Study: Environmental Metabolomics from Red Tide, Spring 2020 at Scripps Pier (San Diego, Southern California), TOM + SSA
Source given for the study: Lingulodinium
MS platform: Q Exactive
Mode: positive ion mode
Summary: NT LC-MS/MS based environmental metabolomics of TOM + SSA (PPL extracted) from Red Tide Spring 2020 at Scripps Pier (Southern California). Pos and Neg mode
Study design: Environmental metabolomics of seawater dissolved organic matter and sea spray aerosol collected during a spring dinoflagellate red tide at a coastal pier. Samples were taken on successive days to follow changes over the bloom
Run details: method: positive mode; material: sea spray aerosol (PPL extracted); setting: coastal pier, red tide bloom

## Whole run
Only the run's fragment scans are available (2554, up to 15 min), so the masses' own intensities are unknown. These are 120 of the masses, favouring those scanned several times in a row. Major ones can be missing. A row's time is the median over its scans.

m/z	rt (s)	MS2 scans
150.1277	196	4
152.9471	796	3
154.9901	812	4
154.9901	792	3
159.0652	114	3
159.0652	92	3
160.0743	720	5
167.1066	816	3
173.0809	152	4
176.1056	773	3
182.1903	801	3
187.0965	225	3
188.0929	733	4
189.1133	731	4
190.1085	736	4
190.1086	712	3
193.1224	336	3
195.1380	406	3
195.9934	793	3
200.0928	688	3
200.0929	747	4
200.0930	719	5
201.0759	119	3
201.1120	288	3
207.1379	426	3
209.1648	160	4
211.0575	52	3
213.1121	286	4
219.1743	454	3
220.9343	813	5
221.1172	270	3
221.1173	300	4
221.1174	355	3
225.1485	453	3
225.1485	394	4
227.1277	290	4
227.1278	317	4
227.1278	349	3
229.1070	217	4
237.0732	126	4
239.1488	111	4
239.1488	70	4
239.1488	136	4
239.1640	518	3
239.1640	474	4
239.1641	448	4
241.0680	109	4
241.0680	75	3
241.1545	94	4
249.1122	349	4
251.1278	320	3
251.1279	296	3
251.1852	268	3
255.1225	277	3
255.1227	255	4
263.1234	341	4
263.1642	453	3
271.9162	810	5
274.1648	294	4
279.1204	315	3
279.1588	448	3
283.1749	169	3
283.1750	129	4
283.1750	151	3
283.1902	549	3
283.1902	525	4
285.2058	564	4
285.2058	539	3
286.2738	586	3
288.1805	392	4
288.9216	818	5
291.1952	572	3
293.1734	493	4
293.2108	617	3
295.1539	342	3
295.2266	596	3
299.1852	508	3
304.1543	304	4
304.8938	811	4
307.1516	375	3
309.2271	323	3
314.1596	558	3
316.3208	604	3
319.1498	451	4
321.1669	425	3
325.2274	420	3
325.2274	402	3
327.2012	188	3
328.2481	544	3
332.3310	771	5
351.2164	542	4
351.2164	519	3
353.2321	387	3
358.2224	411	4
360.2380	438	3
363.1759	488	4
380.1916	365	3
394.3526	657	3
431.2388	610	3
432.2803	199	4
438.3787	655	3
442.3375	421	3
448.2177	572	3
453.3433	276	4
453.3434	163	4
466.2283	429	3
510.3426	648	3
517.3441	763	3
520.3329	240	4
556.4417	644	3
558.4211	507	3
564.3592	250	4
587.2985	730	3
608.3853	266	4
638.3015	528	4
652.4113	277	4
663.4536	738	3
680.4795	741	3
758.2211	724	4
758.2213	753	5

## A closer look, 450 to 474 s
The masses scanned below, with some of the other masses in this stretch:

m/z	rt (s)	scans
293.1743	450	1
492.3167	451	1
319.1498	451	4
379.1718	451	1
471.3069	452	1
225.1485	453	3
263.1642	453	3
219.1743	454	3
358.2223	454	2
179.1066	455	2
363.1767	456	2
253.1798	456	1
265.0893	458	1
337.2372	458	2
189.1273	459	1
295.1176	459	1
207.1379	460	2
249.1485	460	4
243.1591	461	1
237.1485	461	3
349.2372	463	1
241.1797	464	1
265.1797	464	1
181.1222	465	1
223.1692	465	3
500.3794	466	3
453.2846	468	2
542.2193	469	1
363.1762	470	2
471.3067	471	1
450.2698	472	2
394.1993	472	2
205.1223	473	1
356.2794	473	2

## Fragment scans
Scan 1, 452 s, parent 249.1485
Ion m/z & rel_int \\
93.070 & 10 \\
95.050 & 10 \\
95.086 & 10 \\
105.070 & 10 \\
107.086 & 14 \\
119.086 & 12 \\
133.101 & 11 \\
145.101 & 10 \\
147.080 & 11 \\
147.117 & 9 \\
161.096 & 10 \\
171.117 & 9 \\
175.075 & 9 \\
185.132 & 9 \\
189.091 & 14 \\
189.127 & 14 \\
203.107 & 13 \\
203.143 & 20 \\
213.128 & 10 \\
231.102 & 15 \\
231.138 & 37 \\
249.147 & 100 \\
Mass differences fit H2O to 231.138, CH2O2 to 203.143, C2H6O to 203.107, C2H4O2 to 189.127. Low-mass fragments fit 171.117 C13H15+, 147.117 C11H15+, 145.101 C11H13+, 119.086 C9H11+, 107.086 C8H11+, 105.070 C8H9+, 95.086 C7H11+, 95.050 C6H7O+, 93.070 C7H9+. No confident formula. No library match.

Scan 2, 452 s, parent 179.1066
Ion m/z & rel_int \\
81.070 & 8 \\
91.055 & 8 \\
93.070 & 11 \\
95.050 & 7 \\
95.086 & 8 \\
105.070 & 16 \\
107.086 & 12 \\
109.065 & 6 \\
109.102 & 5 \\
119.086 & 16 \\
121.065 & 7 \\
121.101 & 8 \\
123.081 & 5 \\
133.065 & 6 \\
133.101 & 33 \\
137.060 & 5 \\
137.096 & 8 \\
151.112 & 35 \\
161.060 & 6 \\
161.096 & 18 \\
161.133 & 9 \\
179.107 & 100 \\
The ion is C11H15O2+. Possibly formed in the source.
Peaks: 179.107: precursor; 161.096: C11H13O+ loss of H2O; 151.112: C10H15O+ loss of CO; 137.096: C9H13O+ loss of C2H2O; 137.060: C8H9O2+ loss of C3H6; 133.065: C9H9O+ loss of C2H6O; 121.065: C8H9O+ loss of C3H6O; 119.086: C9H11+ loss of C2H4O2; 109.102: C8H13+ loss of C3H2O2; 109.065: C7H9O+ loss of C4H6O; 107.086: C8H11+ loss of C3H4O2; 105.070: C8H9+ loss of C3H6O2; 95.086: C7H11+ loss of C4H4O2; 95.050: C6H7O+ loss of C5H8O; 93.070: C7H9+ loss of C4H6O2; 91.055: C7H7+ loss of C4H8O2; 81.070: C6H9+ loss of C5H6O2

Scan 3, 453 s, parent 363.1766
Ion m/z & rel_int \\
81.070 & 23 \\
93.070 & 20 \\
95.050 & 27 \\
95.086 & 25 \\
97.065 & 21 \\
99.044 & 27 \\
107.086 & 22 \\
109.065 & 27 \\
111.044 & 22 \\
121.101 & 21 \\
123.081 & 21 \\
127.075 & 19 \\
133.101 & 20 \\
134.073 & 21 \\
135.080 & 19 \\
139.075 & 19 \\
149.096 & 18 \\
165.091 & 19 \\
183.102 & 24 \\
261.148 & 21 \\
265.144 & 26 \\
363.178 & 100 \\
Tentative composition C18H28NaO6+. Another ion of the same compound would help confirm this.
Peaks: 363.178: precursor; 265.144: C15H21O4+ loss of C3H7NaO2; 261.148: C16H21O3+; 183.102: C10H15O3+; 165.091: C10H13O2+; 139.075: C8H11O2+; 134.073: C9H10O+•; 127.075: C7H11O2+; 111.044: C6H7O2+; 109.065: C7H9O+; 107.086: C8H11+; 99.044: C5H7O2+; 97.065: C6H9O+; 95.086: C7H11+; 95.050: C6H7O+; 93.070: C7H9+; 81.070: C6H9+

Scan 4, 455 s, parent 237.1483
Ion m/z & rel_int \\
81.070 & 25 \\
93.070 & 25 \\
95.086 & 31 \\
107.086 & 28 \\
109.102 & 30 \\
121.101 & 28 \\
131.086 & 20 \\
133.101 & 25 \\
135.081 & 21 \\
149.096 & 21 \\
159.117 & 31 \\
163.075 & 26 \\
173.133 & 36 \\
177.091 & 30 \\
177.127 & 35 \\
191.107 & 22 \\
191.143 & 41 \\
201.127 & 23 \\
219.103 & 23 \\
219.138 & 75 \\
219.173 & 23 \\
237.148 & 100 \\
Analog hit: parthenolide | C=C1C(=O)OC2C1CCC(C)=CCCC1(C)OC21 | [M+H]+ | delta -12.0000 | -C. So [M+H]+ of C14H20O3. The formula is firmer than the structure.
Peaks: 237.148: precursor; 219.138: C14H19O2+ loss of H2O; 201.127: C14H17O+ loss of 2 H2O; 191.143: C13H19O+ loss of CH2O2; 191.107: C12H15O2+ loss of C2H6O; 177.127: C12H17O+ loss of C2H4O2; 177.091: C11H13O2+ loss of C3H8O; 173.133: C13H17+ loss of CH2O2 + H2O; 163.075: C10H11O2+ loss of C4H10O; 159.117: C12H15+ loss of C2H6O3; 131.086: C10H11+; 109.102: C8H13+; 107.086: C8H11+; 95.086: C7H11+; 93.070: C7H9+; 81.070: C6H9+

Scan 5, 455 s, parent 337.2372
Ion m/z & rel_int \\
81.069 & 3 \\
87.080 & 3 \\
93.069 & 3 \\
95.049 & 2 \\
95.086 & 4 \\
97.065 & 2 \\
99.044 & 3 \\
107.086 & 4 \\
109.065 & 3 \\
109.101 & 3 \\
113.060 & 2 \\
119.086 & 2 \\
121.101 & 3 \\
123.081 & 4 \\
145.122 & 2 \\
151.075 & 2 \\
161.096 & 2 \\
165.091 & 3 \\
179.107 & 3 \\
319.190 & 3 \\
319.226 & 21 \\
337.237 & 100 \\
Ion C20H33O4+, likely [M+H]+ of C20H32O4; structure open.
Peaks: 337.237: precursor; 179.107: C11H15O2+; 165.091: C10H13O2+; 161.096: C11H13O+; 151.075: C9H11O2+; 145.122: C8H17O2+; 119.086: C9H11+; 113.060: C6H9O2+; 109.101: C8H13+; 109.065: C7H9O+; 107.086: C8H11+; 99.044: C5H7O2+; 97.065: C6H9O+; 95.086: C7H11+; 95.049: C6H7O+; 93.069: C7H9+; 87.080: C5H11O+; 81.069: C6H9+
Candidates for C20H32O4 [M+H]+, with the chance of each: 0.16 PGB1, CCCCCC(O)C=CC1=C(CCCCCCC(=O)O)C(=O)CC1; 0.04 Bicyclo Prostaglandin E1, CCCCC1C(=O)CCC2C(CCCCCCC(=O)O)C(=O)CC12; 0.80 not listed

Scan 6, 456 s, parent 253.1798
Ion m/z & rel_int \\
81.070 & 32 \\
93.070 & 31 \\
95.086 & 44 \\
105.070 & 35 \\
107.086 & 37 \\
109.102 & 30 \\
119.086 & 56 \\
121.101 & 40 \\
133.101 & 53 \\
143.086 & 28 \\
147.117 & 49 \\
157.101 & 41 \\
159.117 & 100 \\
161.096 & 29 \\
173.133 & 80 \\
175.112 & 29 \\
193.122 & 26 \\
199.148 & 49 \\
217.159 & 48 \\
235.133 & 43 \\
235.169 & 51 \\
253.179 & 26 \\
Ion C15H25O3+, likely [M+H]+ of C15H24O3; structure open.
Peaks: 253.179: precursor; 235.169: C15H23O2+ loss of H2O; 217.159: C15H21O+ loss of 2 H2O; 199.148: C15H19+ loss of 3 H2O; 193.122: C12H17O2+ loss of C3H8O; 175.112: C12H15O+; 173.133: C13H17+; 159.117: C12H15+; 157.101: C12H13+; 147.117: C11H15+; 119.086: C9H11+; 109.102: C8H13+; 107.086: C8H11+; 105.070: C8H9+; 95.086: C7H11+; 93.070: C7H9+; 81.070: C6H9+

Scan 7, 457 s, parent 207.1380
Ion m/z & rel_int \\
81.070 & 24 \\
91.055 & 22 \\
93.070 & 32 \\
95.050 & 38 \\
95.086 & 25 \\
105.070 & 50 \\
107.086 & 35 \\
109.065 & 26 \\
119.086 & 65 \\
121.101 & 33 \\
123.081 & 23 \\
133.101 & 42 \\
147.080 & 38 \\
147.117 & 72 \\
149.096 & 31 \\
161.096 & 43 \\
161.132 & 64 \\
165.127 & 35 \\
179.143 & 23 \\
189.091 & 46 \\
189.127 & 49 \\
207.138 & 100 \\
The ion is C13H19O2+.
Peaks: 207.138: precursor; 189.127: C13H17O+ loss of H2O; 179.143: C12H19O+ loss of CO; 165.127: C11H17O+ loss of C2H2O; 161.132: C12H17+ loss of CH2O2; 161.096: C11H13O+ loss of C2H6O; 147.117: C11H15+ loss of C2H4O2; 147.080: C10H11O+ loss of C3H8O; 119.086: C9H11+ loss of C4H8O2; 109.065: C7H9O+ loss of C6H10O; 107.086: C8H11+; 105.070: C8H9+; 95.086: C7H11+; 95.050: C6H7O+; 93.070: C7H9+; 91.055: C7H7+; 81.070: C6H9+

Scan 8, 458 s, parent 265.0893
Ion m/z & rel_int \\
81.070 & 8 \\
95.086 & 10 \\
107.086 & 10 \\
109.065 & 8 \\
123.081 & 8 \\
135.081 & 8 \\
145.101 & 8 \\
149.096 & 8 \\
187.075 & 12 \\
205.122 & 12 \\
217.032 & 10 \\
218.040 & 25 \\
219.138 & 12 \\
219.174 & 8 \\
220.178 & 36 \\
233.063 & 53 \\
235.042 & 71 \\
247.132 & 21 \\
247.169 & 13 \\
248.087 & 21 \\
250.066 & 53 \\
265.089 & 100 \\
Ion C14H17O3S+, likely [M+H]+ of C14H16O3S; structure open.
Peaks: 265.089: precursor; 250.066: C13H14O3S+•; 248.087: C14H16O2S+•; 235.042: C12H11O3S+ loss of C2H6; 233.063: C13H13O2S+ loss of CH4O; 218.040: C12H10O2S+•; 217.032: C12H9O2S+; 205.122: C13H17O2+ loss of COS; 187.075: C12H11O2+ loss of C2H6OS; 145.101: C11H13+; 109.065: C7H9O+; 107.086: C8H11+; 95.086: C7H11+; 81.070: C6H9+

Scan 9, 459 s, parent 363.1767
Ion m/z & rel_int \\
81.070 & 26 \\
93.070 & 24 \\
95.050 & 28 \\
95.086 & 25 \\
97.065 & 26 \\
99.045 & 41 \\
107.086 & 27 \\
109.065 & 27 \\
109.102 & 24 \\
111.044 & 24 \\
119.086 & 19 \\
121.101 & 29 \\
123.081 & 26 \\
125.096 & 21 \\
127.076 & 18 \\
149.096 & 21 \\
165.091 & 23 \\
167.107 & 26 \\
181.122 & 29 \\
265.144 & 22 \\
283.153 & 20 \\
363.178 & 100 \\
Tentative composition C18H28NaO6+. Another ion of the same compound would help confirm this.
Peaks: 363.178: precursor; 283.153: C15H23O5+ loss of C3H5NaO; 265.144: C15H21O4+ loss of C3H7NaO2; 181.122: C11H17O2+; 167.107: C10H15O2+; 165.091: C10H13O2+; 127.076: C7H11O2+; 125.096: C8H13O+; 119.086: C9H11+; 111.044: C6H7O2+; 109.102: C8H13+; 109.065: C7H9O+; 107.086: C8H11+; 99.045: C5H7O2+; 97.065: C6H9O+; 95.086: C7H11+; 95.050: C6H7O+; 93.070: C7H9+; 81.070: C6H9+

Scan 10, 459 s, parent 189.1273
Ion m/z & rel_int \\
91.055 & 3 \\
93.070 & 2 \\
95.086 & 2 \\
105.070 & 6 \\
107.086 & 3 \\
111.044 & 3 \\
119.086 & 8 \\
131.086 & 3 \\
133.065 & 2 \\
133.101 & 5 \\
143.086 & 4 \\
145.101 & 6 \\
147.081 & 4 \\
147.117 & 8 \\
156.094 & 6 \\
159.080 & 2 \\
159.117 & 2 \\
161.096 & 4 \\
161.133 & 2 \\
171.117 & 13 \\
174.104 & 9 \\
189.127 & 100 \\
The ion is C13H17O+.
Peaks: 189.127: precursor; 174.104: C12H14O+•; 171.117: C13H15+ loss of H2O; 161.133: C12H17+ loss of CO; 161.096: C11H13O+ loss of C2H4; 159.117: C12H15+ loss of CH2O; 159.080: C11H11O+ loss of C2H6; 156.094: C12H12+•; 147.117: C11H15+ loss of C2H2O; 147.081: C10H11O+ loss of C3H6; 145.101: C11H13+ loss of C2H4O; 143.086: C11H11+ loss of C2H6O; 133.065: C9H9O+ loss of C4H8; 131.086: C10H11+ loss of C3H6O; 119.086: C9H11+ loss of C4H6O; 107.086: C8H11+ loss of C5H6O; 105.070: C8H9+ loss of C5H8O; 95.086: C7H11+ loss of C6H6O; 93.070: C7H9+ loss of C6H8O; 91.055: C7H7+ loss of C6H10O

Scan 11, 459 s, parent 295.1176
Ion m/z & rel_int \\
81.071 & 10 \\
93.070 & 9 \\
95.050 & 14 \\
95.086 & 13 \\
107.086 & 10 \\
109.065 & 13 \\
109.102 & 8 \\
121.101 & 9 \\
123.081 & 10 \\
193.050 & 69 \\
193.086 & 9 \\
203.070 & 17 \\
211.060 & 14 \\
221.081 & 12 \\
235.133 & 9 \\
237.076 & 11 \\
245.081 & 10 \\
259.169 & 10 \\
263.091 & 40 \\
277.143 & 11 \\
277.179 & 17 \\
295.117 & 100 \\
Tentative composition C15H19O6+.
Peaks: 295.117: precursor; 263.091: C14H15O5+ loss of CH4O; 245.081: C14H13O4+; 237.076: C12H13O5+ loss of C3H6O; 221.081: C12H13O4+ loss of C3H6O2; 211.060: C10H11O5+ loss of C5H8O; 203.070: C12H11O3+ loss of C3H8O3; 193.086: C11H13O3+; 193.050: C10H9O4+; 109.102: C8H13+; 109.065: C7H9O+; 107.086: C8H11+; 95.086: C7H11+; 95.050: C6H7O+; 93.070: C7H9+; 81.071: C6H9+

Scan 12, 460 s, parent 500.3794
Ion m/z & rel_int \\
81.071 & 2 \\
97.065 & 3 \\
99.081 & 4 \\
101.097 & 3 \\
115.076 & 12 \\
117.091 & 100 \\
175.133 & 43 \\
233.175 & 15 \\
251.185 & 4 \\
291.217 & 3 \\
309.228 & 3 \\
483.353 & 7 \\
[M+NH4]+ of C24H50O9, probably PPG (8), CC(O)COC(C)COC(C)COC(C)COC(C)COC(C)COC(C)COC(C)CO. Likely class: Organooxygen compounds.
Peaks: 483.353: C24H51O9+ loss of NH3; 233.175: C12H25O4+; 175.133: C9H19O3+; 117.091: C6H13O2+; 115.076: C6H11O2+; 99.081: C6H11O+
Candidates for C24H50O9 [M+NH4]+, with the chance of each: 0.77 PPG (8), CC(O)COC(C)COC(C)COC(C)COC(C)COC(C)COC(C)COC(C)CO; 0.05 OCCCOCCCOCCCOCCCOCCCOCCCOCCCOCCCO; 0.04 CC(O)COC(C)COC(C)COC(C)COCC(C)OCC(C)OCC(C)OCC(C)O; 0.14 not listed

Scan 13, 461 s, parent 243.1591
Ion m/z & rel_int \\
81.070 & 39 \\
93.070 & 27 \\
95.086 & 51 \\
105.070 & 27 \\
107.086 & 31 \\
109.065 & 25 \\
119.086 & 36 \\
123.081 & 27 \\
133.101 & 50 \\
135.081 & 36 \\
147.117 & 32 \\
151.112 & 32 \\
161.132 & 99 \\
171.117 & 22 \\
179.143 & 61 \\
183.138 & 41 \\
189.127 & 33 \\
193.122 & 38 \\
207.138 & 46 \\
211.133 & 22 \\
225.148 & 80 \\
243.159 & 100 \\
Ion C13H23O4+, likely [M+H]+ of C13H22O4; structure open. Likely class: Fatty Acyls.
Peaks: 243.159: precursor; 225.148: C13H21O3+ loss of H2O; 211.133: C12H19O3+ loss of CH4O; 207.138: C13H19O2+ loss of 2 H2O; 193.122: C12H17O2+; 189.127: C13H17O+ loss of 3 H2O; 183.138: C11H19O2+ loss of C2H4O2; 179.143: C12H19O+ loss of CH2O2 + H2O; 171.117: C13H15+; 161.132: C12H17+; 151.112: C10H15O+ loss of C3H8O3; 147.117: C11H15+; 119.086: C9H11+; 109.065: C7H9O+; 107.086: C8H11+; 105.070: C8H9+; 95.086: C7H11+; 93.070: C7H9+; 81.070: C6H9+

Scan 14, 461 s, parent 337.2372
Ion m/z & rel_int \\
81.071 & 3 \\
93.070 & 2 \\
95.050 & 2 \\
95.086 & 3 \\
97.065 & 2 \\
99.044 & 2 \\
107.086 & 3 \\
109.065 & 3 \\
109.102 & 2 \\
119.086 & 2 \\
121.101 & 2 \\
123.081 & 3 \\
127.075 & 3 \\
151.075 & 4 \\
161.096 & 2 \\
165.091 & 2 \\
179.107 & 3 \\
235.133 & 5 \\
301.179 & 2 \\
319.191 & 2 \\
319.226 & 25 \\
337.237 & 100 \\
The ion is C20H33O4+.
Peaks: 337.237: precursor; 319.226: C20H31O3+ loss of H2O; 235.133: C14H19O3+; 179.107: C11H15O2+; 165.091: C10H13O2+; 161.096: C11H13O+; 151.075: C9H11O2+; 127.075: C7H11O2+; 119.086: C9H11+; 109.102: C8H13+; 109.065: C7H9O+; 107.086: C8H11+; 99.044: C5H7O2+; 97.065: C6H9O+; 95.086: C7H11+; 95.050: C6H7O+; 93.070: C7H9+; 81.071: C6H9+

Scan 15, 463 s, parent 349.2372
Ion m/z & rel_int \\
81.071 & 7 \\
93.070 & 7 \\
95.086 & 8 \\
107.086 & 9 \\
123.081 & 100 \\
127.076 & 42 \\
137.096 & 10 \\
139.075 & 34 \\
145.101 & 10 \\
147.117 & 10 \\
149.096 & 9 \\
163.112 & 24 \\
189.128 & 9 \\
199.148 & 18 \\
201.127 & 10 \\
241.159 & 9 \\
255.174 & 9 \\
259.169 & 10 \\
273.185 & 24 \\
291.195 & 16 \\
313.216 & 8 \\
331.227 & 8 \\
The ion is C21H33O4+.
Peaks: 331.227: C21H31O3+ loss of H2O; 313.216: C21H29O2+ loss of 2 H2O; 291.195: C18H27O3+ loss of C3H6O; 273.185: C18H25O2+ loss of C3H8O2; 259.169: C17H23O2+ loss of C4H10O2; 255.174: C18H23O+; 201.127: C14H17O+; 199.148: C15H19+; 189.128: C13H17O+; 163.112: C11H15O+; 147.117: C11H15+; 145.101: C11H13+; 139.075: C8H11O2+; 137.096: C9H13O+; 127.076: C7H11O2+; 107.086: C8H11+; 95.086: C7H11+; 93.070: C7H9+; 81.071: C6H9+

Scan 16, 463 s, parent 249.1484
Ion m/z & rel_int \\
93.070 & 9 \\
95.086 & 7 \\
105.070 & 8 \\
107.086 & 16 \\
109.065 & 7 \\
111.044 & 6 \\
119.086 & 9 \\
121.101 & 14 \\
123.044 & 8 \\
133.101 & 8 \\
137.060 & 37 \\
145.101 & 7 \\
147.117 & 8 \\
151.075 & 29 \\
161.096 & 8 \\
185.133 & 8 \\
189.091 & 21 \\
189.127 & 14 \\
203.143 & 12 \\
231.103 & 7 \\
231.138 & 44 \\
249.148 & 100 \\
The ion is C15H21O3+.
Peaks: 249.148: precursor; 231.138: C15H19O2+ loss of H2O; 203.143: C14H19O+ loss of CH2O2; 189.127: C13H17O+ loss of C2H4O2; 189.091: C12H13O2+ loss of C3H8O; 185.133: C14H17+ loss of CH2O2 + H2O; 161.096: C11H13O+ loss of C4H8O2; 151.075: C9H11O2+ loss of C6H10O; 147.117: C11H15+; 145.101: C11H13+; 137.060: C8H9O2+; 123.044: C7H7O2+; 119.086: C9H11+; 111.044: C6H7O2+; 109.065: C7H9O+; 107.086: C8H11+; 105.070: C8H9+; 95.086: C7H11+; 93.070: C7H9+

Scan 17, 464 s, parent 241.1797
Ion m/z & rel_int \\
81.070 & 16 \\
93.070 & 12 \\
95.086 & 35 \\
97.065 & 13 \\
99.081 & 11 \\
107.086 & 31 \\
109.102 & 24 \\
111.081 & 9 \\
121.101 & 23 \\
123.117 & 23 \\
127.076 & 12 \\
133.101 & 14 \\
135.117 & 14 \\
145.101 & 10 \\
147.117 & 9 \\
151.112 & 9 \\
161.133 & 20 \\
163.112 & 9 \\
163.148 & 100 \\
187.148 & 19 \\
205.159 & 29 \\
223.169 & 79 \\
Ion C14H25O3+, likely [M+H]+ of C14H24O3; structure open.
Peaks: 223.169: C14H23O2+ loss of H2O; 205.159: C14H21O+ loss of 2 H2O; 187.148: C14H19+ loss of 3 H2O; 163.148: C12H19+ loss of C2H6O3; 163.112: C11H15O+; 161.133: C12H17+; 151.112: C10H15O+ loss of C4H10O2; 147.117: C11H15+; 145.101: C11H13+; 135.117: C10H15+; 127.076: C7H11O2+; 123.117: C9H15+; 111.081: C7H11O+; 109.102: C8H13+; 107.086: C8H11+; 99.081: C6H11O+; 97.065: C6H9O+; 95.086: C7H11+; 93.070: C7H9+; 81.070: C6H9+

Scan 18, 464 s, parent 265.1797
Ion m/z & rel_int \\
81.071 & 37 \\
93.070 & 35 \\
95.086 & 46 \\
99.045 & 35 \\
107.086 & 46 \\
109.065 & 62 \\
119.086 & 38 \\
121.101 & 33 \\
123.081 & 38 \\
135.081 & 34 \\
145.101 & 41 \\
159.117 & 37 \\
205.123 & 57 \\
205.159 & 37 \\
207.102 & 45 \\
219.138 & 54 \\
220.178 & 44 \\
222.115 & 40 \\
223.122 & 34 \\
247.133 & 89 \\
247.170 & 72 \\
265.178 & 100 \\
The ion is C16H25O3+.
Peaks: 265.178: precursor; 247.170: C16H23O2+ loss of H2O; 219.138: C14H19O2+ loss of C2H6O; 207.102: C12H15O3+ loss of C4H10; 205.159: C14H21O+ loss of C2H4O2; 205.123: C13H17O2+ loss of C3H8O; 159.117: C12H15+; 145.101: C11H13+; 119.086: C9H11+; 109.065: C7H9O+; 107.086: C8H11+; 99.045: C5H7O2+; 95.086: C7H11+; 93.070: C7H9+; 81.071: C6H9+

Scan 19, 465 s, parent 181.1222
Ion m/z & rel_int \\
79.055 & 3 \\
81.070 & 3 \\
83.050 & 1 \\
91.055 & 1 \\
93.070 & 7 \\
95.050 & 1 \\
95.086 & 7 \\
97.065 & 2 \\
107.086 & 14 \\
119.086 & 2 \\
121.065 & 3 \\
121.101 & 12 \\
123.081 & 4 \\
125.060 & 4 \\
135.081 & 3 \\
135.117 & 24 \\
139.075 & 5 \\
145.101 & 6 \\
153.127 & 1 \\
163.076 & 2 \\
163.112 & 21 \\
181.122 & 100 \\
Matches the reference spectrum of Dihydroactinidiolide. Formula C11H16O2, ion [M+H]+, structure C12(C)CCCC(C)(C)C1=CC(=O)O2. Compound class: Benzofurans.
Peaks: 181.122: precursor; 163.112: C11H15O+ loss of H2O; 153.127: C10H17O+ loss of CO; 145.101: C11H13+ loss of 2 H2O; 139.075: C8H11O2+ loss of C3H6; 135.117: C10H15+ loss of CH2O2; 125.060: C7H9O2+ loss of C4H8; 121.065: C8H9O+ loss of C3H8O; 119.086: C9H11+ loss of C2H6O2; 107.086: C8H11+ loss of C3H6O2; 97.065: C6H9O+ loss of C5H8O; 95.086: C7H11+ loss of C4H6O2; 93.070: C7H9+ loss of C4H8O2; 91.055: C7H7+ loss of C4H10O2; 81.070: C6H9+; 79.055: C6H7+

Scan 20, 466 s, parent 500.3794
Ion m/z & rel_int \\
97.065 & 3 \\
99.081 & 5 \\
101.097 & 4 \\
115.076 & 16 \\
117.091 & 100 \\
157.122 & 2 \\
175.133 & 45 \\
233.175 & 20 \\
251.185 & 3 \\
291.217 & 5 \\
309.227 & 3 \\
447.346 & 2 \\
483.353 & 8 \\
[M+NH4]+ of C24H50O9, probably PPG (8), CC(O)COC(C)COC(C)COC(C)COC(C)COC(C)COC(C)COC(C)CO. Likely class: Organooxygen compounds.
Peaks: 483.353: C24H51O9+ loss of NH3; 233.175: C12H25O4+; 175.133: C9H19O3+; 117.091: C6H13O2+; 115.076: C6H11O2+; 101.097: C6H13O+; 99.081: C6H11O+
Candidates for C24H50O9 [M+NH4]+, with the chance of each: 0.77 PPG (8), CC(O)COC(C)COC(C)COC(C)COC(C)COC(C)COC(C)COC(C)CO; 0.05 OCCCOCCCOCCCOCCCOCCCOCCCOCCCOCCCO; 0.04 CC(O)COC(C)COC(C)COC(C)COCC(C)OCC(C)OCC(C)OCC(C)O; 0.14 not listed

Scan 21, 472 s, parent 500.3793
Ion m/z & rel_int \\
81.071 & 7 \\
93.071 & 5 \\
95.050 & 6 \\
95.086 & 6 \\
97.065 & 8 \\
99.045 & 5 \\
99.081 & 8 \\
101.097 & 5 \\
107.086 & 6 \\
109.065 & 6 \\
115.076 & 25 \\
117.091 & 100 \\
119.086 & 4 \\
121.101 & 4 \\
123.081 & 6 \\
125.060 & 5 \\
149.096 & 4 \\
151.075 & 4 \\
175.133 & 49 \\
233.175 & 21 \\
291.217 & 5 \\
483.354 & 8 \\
[M+NH4]+ of C24H50O9; probably PPG (8), CC(O)COC(C)COC(C)COC(C)COC(C)COC(C)COC(C)COC(C)CO or a near isomer. Likely class: Organooxygen compounds.
Peaks: 483.354: C24H51O9+ loss of NH3; 233.175: C12H25O4+; 175.133: C9H19O3+; 151.075: C9H11O2+; 125.060: C7H9O2+; 119.086: C9H11+; 117.091: C6H13O2+; 115.076: C6H11O2+; 109.065: C7H9O+; 107.086: C8H11+; 101.097: C6H13O+; 99.081: C6H11O+; 99.045: C5H7O2+; 97.065: C6H9O+; 95.086: C7H11+; 95.050: C6H7O+; 93.071: C7H9+; 81.071: C6H9+
Candidates for C24H50O9 [M+NH4]+, with the chance of each: 0.21 PPG (8), CC(O)COC(C)COC(C)COC(C)COC(C)COC(C)COC(C)COC(C)CO; 0.79 not listed

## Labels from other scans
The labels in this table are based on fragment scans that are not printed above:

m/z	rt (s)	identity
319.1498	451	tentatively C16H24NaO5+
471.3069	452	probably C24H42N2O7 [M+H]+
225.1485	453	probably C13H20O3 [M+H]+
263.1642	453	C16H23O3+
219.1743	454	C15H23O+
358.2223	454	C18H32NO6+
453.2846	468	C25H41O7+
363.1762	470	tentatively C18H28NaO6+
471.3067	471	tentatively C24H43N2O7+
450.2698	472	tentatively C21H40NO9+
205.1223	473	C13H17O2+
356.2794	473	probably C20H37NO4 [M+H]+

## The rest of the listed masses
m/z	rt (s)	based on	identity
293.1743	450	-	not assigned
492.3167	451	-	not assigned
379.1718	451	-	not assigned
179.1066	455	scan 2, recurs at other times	C11H15O2+ (perhaps background, or a peak's tail)
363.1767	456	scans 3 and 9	tentatively C18H28NaO6+
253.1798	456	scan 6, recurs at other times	probably C15H24O3 [M+H]+ (perhaps background, or a peak's tail)
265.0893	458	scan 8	probably C14H16O3S [M+H]+
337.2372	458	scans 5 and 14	probably C20H32O4 [M+H]+
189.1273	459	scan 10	C13H17O+
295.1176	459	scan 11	tentatively C15H19O6+
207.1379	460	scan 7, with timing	probably [M+H-2H2O]+ of the molecule that gives 243.1591 (C13H22O4)
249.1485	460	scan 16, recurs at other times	C15H21O3+ (perhaps background, or a peak's tail)
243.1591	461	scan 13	probably C13H22O4 [M+H]+
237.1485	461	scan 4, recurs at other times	probably C14H20O3 [M+H]+ (perhaps background, or a peak's tail)
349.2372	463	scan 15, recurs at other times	C21H33O4+ (perhaps background, or a peak's tail)
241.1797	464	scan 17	probably C14H24O3 [M+H]+
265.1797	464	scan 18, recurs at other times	C16H25O3+ (perhaps background, or a peak's tail)
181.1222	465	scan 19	putatively Dihydroactinidiolide, C11H16O2 [M+H]+
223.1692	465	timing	probably [M+H-H2O]+ of the molecule that gives 241.1797 (C14H24O3)
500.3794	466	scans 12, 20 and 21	likely PPG (8), C24H50O9 [M+NH4]+, usually a lab contaminant
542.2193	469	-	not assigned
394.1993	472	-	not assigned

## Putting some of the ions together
- At 461 s, 2 masses probably come from one molecule, C13H22O4: 243.1591 [M+H]+ and 207.1379 [M+H-2H2O]+.
- At 464 s, 2 masses probably come from one molecule, C14H24O3: 241.1797 [M+H]+ and 223.1692 [M+H-H2O]+.